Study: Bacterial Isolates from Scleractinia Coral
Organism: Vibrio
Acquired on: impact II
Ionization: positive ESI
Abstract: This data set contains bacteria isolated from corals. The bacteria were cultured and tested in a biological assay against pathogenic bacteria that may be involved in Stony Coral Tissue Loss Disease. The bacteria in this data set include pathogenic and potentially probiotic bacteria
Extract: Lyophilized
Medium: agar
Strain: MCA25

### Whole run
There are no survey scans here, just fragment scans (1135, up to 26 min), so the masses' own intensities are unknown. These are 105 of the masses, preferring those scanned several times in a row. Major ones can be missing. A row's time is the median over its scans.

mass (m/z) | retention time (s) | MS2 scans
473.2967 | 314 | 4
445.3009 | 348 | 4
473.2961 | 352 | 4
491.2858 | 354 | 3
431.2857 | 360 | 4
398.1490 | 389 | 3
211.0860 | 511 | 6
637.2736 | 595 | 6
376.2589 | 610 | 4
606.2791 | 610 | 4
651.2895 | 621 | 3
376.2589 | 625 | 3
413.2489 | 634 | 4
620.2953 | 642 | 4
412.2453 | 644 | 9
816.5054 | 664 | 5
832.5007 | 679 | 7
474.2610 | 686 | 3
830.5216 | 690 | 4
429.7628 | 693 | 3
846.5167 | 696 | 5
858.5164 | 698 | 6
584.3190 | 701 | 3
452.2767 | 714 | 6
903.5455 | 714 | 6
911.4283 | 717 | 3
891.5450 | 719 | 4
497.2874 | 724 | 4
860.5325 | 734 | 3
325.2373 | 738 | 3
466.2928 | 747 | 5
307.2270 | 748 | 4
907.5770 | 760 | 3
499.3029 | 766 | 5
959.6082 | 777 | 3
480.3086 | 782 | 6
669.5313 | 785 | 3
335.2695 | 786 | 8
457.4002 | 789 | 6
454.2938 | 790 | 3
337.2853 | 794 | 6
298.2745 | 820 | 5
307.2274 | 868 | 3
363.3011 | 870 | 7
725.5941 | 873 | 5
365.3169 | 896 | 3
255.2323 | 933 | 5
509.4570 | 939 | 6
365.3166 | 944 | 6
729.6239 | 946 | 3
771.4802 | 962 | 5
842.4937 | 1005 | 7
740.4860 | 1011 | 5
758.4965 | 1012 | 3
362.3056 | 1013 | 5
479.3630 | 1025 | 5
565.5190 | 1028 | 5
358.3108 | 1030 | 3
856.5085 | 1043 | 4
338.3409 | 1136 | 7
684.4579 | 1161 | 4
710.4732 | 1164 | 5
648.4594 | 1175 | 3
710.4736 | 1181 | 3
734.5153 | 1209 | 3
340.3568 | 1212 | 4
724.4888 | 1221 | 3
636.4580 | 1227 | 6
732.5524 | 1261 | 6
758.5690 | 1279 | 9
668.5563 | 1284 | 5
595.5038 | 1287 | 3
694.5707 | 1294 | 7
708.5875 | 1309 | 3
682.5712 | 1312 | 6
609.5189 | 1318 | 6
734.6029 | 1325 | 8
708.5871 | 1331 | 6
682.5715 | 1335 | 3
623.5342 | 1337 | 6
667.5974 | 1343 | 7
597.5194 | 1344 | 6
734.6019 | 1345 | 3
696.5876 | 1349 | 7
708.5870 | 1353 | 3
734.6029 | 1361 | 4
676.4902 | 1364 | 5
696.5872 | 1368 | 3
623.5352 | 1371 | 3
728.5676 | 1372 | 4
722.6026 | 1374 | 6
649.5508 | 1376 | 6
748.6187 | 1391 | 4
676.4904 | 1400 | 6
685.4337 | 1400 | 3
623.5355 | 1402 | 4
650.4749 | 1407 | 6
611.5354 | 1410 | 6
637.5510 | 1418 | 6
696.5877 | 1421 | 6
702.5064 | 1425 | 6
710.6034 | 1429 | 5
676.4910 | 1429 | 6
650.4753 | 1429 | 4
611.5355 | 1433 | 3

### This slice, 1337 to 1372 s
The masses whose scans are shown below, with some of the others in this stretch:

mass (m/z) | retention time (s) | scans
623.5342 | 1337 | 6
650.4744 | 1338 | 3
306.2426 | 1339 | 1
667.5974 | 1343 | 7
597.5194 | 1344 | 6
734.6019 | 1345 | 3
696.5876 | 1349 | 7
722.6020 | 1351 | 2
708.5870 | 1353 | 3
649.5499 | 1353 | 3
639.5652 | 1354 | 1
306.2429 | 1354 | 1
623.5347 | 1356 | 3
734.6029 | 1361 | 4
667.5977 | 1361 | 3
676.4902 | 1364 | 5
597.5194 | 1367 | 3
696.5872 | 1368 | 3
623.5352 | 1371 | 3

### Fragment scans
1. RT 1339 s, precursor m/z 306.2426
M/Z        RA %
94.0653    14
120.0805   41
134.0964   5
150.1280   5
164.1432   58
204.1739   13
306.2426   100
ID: The ion is C19H32NO2+.
Peaks:
  306.2426 precursor
  204.1739 C14H22N+
  164.1432 C11H18N+
  150.1280 C10H16N+
  134.0964 C9H12N+
  120.0805 C8H10N+
  94.0653 C6H8N+

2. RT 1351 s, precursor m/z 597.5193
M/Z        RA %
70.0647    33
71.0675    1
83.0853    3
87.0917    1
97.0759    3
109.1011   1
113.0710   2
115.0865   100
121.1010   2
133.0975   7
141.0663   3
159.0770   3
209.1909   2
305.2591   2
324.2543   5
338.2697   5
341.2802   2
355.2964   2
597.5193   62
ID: C35H69N2O5+; most likely C35H68N2O5 as [M+H]+. No structure assigned. Class: Carboxylic acids and derivatives.
Peaks:
  597.5193 precursor
  338.2697 C20H36NO3+
  324.2543 C19H34NO3+
  133.0975 C5H13N2O2+
  115.0865 C5H11N2O+
  70.0647 C4H8N+
Chance of each structure for C35H68N2O5 [M+H]+:
  CCCCCCCCCCCCCCCC(=O)OC(CCCCCCCCCCC)CC(=O)NC(CCCN)C(=O)O (in silico): 0.17
  CCCCCCCCCCCCCCCC(=O)OC(CCCCCC)CCCCCCC(=O)NC(CCCN)C(=O)O: 0.13
  other: 0.70

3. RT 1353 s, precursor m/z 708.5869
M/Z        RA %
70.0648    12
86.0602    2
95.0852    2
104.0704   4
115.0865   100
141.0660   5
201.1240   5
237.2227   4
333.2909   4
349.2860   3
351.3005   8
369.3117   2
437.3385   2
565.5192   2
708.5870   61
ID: By mass alone: 115.0865 C5H11N2O+, 70.0648 C4H8N+. Candidate ion formulas, none certain: C41H78N3O6+ 0.08.

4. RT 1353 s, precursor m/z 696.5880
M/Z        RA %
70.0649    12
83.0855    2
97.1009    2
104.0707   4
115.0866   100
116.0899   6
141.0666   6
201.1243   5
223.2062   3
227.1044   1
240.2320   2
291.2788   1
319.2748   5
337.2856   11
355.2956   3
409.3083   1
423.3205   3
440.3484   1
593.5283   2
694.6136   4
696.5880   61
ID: Ion formula probably C40H78N3O6+.
Peaks:
  696.5880 precursor
  337.2856 C20H37N2O2+
  319.2748 C20H35N2O+
  201.1243 C9H17N2O3+
  141.0666 C6H9N2O2+
  115.0866 C5H11N2O+
  104.0707 C4H10NO2+
  70.0649 C4H8N+

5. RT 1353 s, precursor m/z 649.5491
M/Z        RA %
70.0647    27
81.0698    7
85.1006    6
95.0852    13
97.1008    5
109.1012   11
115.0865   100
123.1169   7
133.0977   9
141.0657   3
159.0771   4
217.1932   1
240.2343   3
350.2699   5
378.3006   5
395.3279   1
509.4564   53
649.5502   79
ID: C39H73N2O5+; most likely C39H72N2O5 as [M+H]+. No structure assigned.
Peaks:
  649.5502 precursor
  509.4564 C32H61O4+
  378.3006 C23H40NO3+
  350.2699 C21H36NO3+
  159.0771 C6H11N2O3+
  133.0977 C5H13N2O2+
  123.1169 C9H15+
  115.0865 C5H11N2O+
  109.1012 C8H13+
  97.1008 C7H13+
  95.0852 C7H11+
  85.1006 C6H13+
  81.0698 C6H9+
  70.0647 C4H8N+
Chance of each structure for C39H72N2O5 [M+H]+:
  CCCCCCC=CCCCCCCCC(=O)OC(C=CCCCCCCCC)CCCCCCC(=O)NC(CCCN)C(=O)O: 0.06
  CCCCCC=CCC=CCCCCCCCC(=O)OC(CCCCCCCC)CCCCCCC(=O)NC(CCCN)C(=O)O: 0.06
  other: 0.88

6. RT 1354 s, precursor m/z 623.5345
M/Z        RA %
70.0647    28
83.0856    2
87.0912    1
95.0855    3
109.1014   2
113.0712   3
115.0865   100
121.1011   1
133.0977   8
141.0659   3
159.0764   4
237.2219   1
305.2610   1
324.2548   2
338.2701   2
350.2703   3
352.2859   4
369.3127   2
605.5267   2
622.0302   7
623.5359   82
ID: C37H71N2O5+; most likely C37H70N2O5 as [M+H]+. No structure assigned. Class: Carboxylic acids and derivatives.
Peaks:
  623.5359 precursor
  352.2859 C21H38NO3+
  133.0977 C5H13N2O2+
  115.0865 C5H11N2O+
  70.0647 C4H8N+
Chance of each structure for C37H70N2O5 [M+H]+:
  CCCCCCC=CCCCCCCCC(=O)OC(CCCCCCCCCCCCC)CC(=O)NC(CCCN)C(=O)O (in silico): 0.12
  CCCCCCC=CCCCCCCCC(=O)OC(CCCCCCCC)CCCCCCC(=O)NC(CCCN)C(=O)O: 0.10
  CCCCCCC=CCCCCCCCC(=O)OC(CCCCCCC)CCCCCCCC(=O)NC(CCCN)C(=O)O (in silico): 0.03
  other: 0.75

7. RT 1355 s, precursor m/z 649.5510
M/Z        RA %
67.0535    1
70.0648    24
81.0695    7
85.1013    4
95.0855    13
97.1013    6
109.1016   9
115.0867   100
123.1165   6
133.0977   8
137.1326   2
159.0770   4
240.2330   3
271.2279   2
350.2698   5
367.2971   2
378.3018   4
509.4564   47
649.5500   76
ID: C39H73N2O5+; most likely C39H72N2O5 as [M+H]+. No structure assigned.
Peaks:
  649.5500 precursor
  509.4564 C32H61O4+
  378.3018 C23H40NO3+
  350.2698 C21H36NO3+
  159.0770 C6H11N2O3+
  133.0977 C5H13N2O2+
  123.1165 C9H15+
  115.0867 C5H11N2O+
  109.1016 C8H13+
  97.1013 C7H13+
  95.0855 C7H11+
  85.1013 C6H13+
  81.0695 C6H9+
  70.0648 C4H8N+
Chance of each structure for C39H72N2O5 [M+H]+:
  CCCCCCC=CCCCCCCCC(=O)OC(C=CCCCCCCCC)CCCCCCC(=O)NC(CCCN)C(=O)O: 0.06
  CCCCCC=CCC=CCCCCCCCC(=O)OC(CCCCCCCC)CCCCCCC(=O)NC(CCCN)C(=O)O: 0.06
  other: 0.88

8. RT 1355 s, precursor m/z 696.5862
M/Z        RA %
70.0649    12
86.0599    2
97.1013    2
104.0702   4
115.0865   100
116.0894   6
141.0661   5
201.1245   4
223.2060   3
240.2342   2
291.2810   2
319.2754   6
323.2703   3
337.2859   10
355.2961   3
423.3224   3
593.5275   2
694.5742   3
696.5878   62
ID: Ion formula probably C40H78N3O6+.
Peaks:
  696.5878 precursor
  319.2754 C20H35N2O+
  141.0661 C6H9N2O2+
  115.0865 C5H11N2O+
  104.0702 C4H10NO2+
  70.0649 C4H8N+

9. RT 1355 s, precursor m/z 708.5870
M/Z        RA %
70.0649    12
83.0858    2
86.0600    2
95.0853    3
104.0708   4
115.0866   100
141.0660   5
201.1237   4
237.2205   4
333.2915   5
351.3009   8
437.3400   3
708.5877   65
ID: By mass alone: 115.0866 C5H11N2O+, 70.0649 C4H8N+. Candidate ion formulas, none certain: C41H78N3O6+ 0.10.

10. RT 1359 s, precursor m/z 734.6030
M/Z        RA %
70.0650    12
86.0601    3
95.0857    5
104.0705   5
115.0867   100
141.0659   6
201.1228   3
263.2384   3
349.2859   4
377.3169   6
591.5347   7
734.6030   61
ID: By mass alone: 115.0867 C5H11N2O+, 95.0857 C7H11+, 70.0650 C4H8N+. Candidate ion formulas, none certain: C43H80N3O6+ 0.10.

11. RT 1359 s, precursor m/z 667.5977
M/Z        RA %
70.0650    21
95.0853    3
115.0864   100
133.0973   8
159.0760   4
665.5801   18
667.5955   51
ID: C40H79N2O5+; most likely C40H78N2O5 as [M+H]+. No structure assigned. Class: Carboxylic acids and derivatives.
Peaks:
  667.5955 precursor
  159.0760 C6H11N2O3+
  133.0973 C5H13N2O2+
  115.0864 C5H11N2O+
  70.0650 C4H8N+
Chance of each structure for C40H78N2O5 [M+H]+:
  CCCCCCCCCCCCCCCCCCC(=O)OC(CCCCCCCC)CCCCCCC(=O)NC(CCCN)C(=O)O: 0.12
  5-amino-2-(8-icosanoyloxypentadecanoylamino)pentanoic acid, CCCCCCCCCCCCCCCCCCCC(=O)OC(CCCCCCC)CCCCCCC(=O)NC(CCCN)C(=O)O: 0.04
  5-amino-2-(9-undecanoyloxytetracosanoylamino)pentanoic acid, CCCCCCCCCCCCCCCC(CCCCCCCC(=O)NC(CCCN)C(=O)O)OC(=O)CCCCCCCCCC: 0.04
  CCCCCCCCCCCCCCCCC(=O)OC(CCCCCCCCCCCCCCC)CC(=O)NC(CCCN)C(=O)O (in silico): 0.03
  other: 0.77

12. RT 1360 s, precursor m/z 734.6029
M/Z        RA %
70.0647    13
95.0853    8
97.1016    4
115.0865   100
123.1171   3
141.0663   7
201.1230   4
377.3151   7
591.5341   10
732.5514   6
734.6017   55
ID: By mass alone: 115.0865 C5H11N2O+, 95.0853 C7H11+, 70.0647 C4H8N+. Candidate ion formulas, none certain: C43H80N3O6+ 0.08.

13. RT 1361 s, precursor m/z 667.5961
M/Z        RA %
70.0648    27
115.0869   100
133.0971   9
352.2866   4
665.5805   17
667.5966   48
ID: C40H79N2O5+; most likely C40H78N2O5 as [M+H]+. No structure assigned. Class: Carboxylic acids and derivatives.
Peaks:
  667.5966 precursor
  133.0971 C5H13N2O2+
  115.0869 C5H11N2O+
  70.0648 C4H8N+
Chance of each structure for C40H78N2O5 [M+H]+:
  CCCCCCCCCCCCCCCCCCC(=O)OC(CCCCCCCC)CCCCCCC(=O)NC(CCCN)C(=O)O: 0.12
  5-amino-2-(8-icosanoyloxypentadecanoylamino)pentanoic acid, CCCCCCCCCCCCCCCCCCCC(=O)OC(CCCCCCC)CCCCCCC(=O)NC(CCCN)C(=O)O: 0.04
  5-amino-2-(9-undecanoyloxytetracosanoylamino)pentanoic acid, CCCCCCCCCCCCCCCC(CCCCCCCC(=O)NC(CCCN)C(=O)O)OC(=O)CCCCCCCCCC: 0.04
  CCCCCCCCCCCCCCCCC(=O)OC(CCCCCCCCCCCCCCC)CC(=O)NC(CCCN)C(=O)O (in silico): 0.03
  other: 0.77

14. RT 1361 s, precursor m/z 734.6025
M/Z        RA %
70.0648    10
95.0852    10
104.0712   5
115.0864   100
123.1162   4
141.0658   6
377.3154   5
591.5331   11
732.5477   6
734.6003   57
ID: By mass alone: 115.0864 C5H11N2O+, 104.0712 C4H10NO2+, 95.0852 C7H11+, 70.0648 C4H8N+.

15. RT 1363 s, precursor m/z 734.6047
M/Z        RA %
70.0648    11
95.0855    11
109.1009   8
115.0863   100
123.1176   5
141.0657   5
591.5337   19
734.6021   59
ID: By mass alone: 115.0863 C5H11N2O+, 109.1009 C8H13+, 95.0855 C7H11+, 70.0648 C4H8N+. Candidate ion formulas, none certain: C43H80N3O6+ 0.10.

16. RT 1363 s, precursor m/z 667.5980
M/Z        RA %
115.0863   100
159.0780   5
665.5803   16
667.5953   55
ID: C40H79N2O5+; most likely C40H78N2O5 as [M+H]+. No structure assigned.
Peaks:
  667.5953 precursor
  115.0863 C5H11N2O+
Chance of each structure for C40H78N2O5 [M+H]+:
  5-amino-2-(9-undecanoyloxytetracosanoylamino)pentanoic acid, CCCCCCCCCCCCCCCC(CCCCCCCC(=O)NC(CCCN)C(=O)O)OC(=O)CCCCCCCCCC: 0.24
  5-amino-2-(9-decanoyloxypentacosanoylamino)pentanoic acid, CCCCCCCCCCCCCCCCC(CCCCCCCC(=O)NC(CCCN)C(=O)O)OC(=O)CCCCCCCCC: 0.09
  5-amino-2-(9-dodecanoyloxytricosanoylamino)pentanoic acid, CCCCCCCCCCCCCCC(CCCCCCCC(=O)NC(CCCN)C(=O)O)OC(=O)CCCCCCCCCCC: 0.08
  5-amino-2-(9-tridecanoyloxydocosanoylamino)pentanoic acid, CCCCCCCCCCCCCC(CCCCCCCC(=O)NC(CCCN)C(=O)O)OC(=O)CCCCCCCCCCCC: 0.05
  CCCCCCCCCCCCCC(=O)OC(CCCCCCCCCCCC)CCCCCCCC(=O)NC(CCCN)C(=O)O: 0.05
  other: 0.49

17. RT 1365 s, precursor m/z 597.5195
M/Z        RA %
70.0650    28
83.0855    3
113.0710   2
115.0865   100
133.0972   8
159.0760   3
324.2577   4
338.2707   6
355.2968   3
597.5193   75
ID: C35H69N2O5+; most likely C35H68N2O5 as [M+H]+. No structure assigned. Class: Carboxylic acids and derivatives.
Peaks:
  597.5193 precursor
  338.2707 C20H36NO3+
  133.0972 C5H13N2O2+
  115.0865 C5H11N2O+
  70.0650 C4H8N+
Chance of each structure for C35H68N2O5 [M+H]+:
  CCCCCCCCCCCCC(CC(=O)NC(CCCN)C(=O)O)OC(=O)CCCCCCCCCCCC(C)C (in silico): 0.10
  CC(C)CCCCCCCCCCCC(=O)OC(CCCCCCCCCC(C)C)CC(=O)NC(CCCN)C(=O)O (in silico): 0.05
  CCCCCCCCCCCCCCC(=O)OC(CCCCCCC)CCCCCCC(=O)NC(CCCN)C(=O)O: 0.03
  5-amino-2-(9-undecanoyloxynonadecanoylamino)pentanoic acid, CCCCCCCCCCC(=O)OC(CCCCCCCCCC)CCCCCCCC(=O)NC(CCCN)C(=O)O: 0.03
  other: 0.79

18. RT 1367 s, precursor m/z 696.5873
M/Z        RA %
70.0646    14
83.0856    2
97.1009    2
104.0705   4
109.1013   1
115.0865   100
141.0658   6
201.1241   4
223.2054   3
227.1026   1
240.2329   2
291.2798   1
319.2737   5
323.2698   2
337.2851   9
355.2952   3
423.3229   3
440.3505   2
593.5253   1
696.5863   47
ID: Ion formula probably C40H78N3O6+.
Peaks:
  696.5863 precursor
  337.2851 C20H37N2O2+
  319.2737 C20H35N2O+
  201.1241 C9H17N2O3+
  141.0658 C6H9N2O2+
  115.0865 C5H11N2O+
  70.0646 C4H8N+

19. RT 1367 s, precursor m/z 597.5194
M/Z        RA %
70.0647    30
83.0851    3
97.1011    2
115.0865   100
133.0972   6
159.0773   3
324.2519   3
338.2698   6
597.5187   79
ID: [M+H]+ of C35H68N2O5; a weak lead is 5-amino-2-(9-undecanoyloxynonadecanoylamino)pentanoic acid, CCCCCCCCCCC(=O)OC(CCCCCCCCCC)CCCCCCCC(=O)NC(CCCN)C(=O)O or something close to it. Class: Carboxylic acids and derivatives.
Peaks:
  597.5187 precursor
  338.2698 C20H36NO3+
  133.0972 C5H13N2O2+
  115.0865 C5H11N2O+
  70.0647 C4H8N+

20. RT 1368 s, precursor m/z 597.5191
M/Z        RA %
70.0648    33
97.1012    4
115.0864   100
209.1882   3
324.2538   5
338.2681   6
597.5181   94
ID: [M+H]+ of C35H68N2O5; a weak lead is 5-amino-2-(9-undecanoyloxynonadecanoylamino)pentanoic acid, CCCCCCCCCCC(=O)OC(CCCCCCCCCC)CCCCCCCC(=O)NC(CCCN)C(=O)O or something close to it. Class: Carboxylic acids and derivatives.
Peaks:
  597.5181 precursor
  338.2681 C20H36NO3+
  324.2538 C19H34NO3+
  115.0864 C5H11N2O+
  97.1012 C7H13+
  70.0648 C4H8N+

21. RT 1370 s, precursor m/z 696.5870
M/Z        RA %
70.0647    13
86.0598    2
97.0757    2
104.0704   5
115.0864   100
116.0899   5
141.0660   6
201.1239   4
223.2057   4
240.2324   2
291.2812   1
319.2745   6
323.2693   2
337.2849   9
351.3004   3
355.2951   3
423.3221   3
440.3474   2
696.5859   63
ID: Ion formula probably C40H78N3O6+.
Peaks:
  696.5859 precursor
  337.2849 C20H37N2O2+
  319.2745 C20H35N2O+
  201.1239 C9H17N2O3+
  141.0660 C6H9N2O2+
  115.0864 C5H11N2O+
  104.0704 C4H10NO2+
  70.0647 C4H8N+

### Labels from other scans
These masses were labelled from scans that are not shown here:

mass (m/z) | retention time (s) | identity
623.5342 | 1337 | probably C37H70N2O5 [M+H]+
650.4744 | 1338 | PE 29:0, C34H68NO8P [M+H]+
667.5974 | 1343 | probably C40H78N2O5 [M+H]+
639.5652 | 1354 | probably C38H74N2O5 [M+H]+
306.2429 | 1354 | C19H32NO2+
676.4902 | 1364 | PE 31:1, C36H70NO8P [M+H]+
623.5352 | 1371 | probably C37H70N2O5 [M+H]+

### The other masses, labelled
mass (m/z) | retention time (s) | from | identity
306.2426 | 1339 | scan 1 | C19H32NO2+
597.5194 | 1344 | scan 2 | probably C35H68N2O5 [M+H]+
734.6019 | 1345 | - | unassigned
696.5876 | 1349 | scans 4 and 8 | tentatively C40H78N3O6+
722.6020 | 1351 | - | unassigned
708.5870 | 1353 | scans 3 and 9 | unassigned
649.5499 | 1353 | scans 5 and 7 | probably C39H72N2O5 [M+H]+
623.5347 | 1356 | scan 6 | probably C37H70N2O5 [M+H]+
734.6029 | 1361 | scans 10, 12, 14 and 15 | unassigned
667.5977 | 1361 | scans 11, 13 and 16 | probably C40H78N2O5 [M+H]+
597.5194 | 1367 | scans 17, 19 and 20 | tentatively 5-amino-2-(9-undecanoyloxynonadecanoylamino)pentanoic acid or an isomer, C35H68N2O5 [M+H]+
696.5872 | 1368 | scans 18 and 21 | tentatively C40H78N3O6+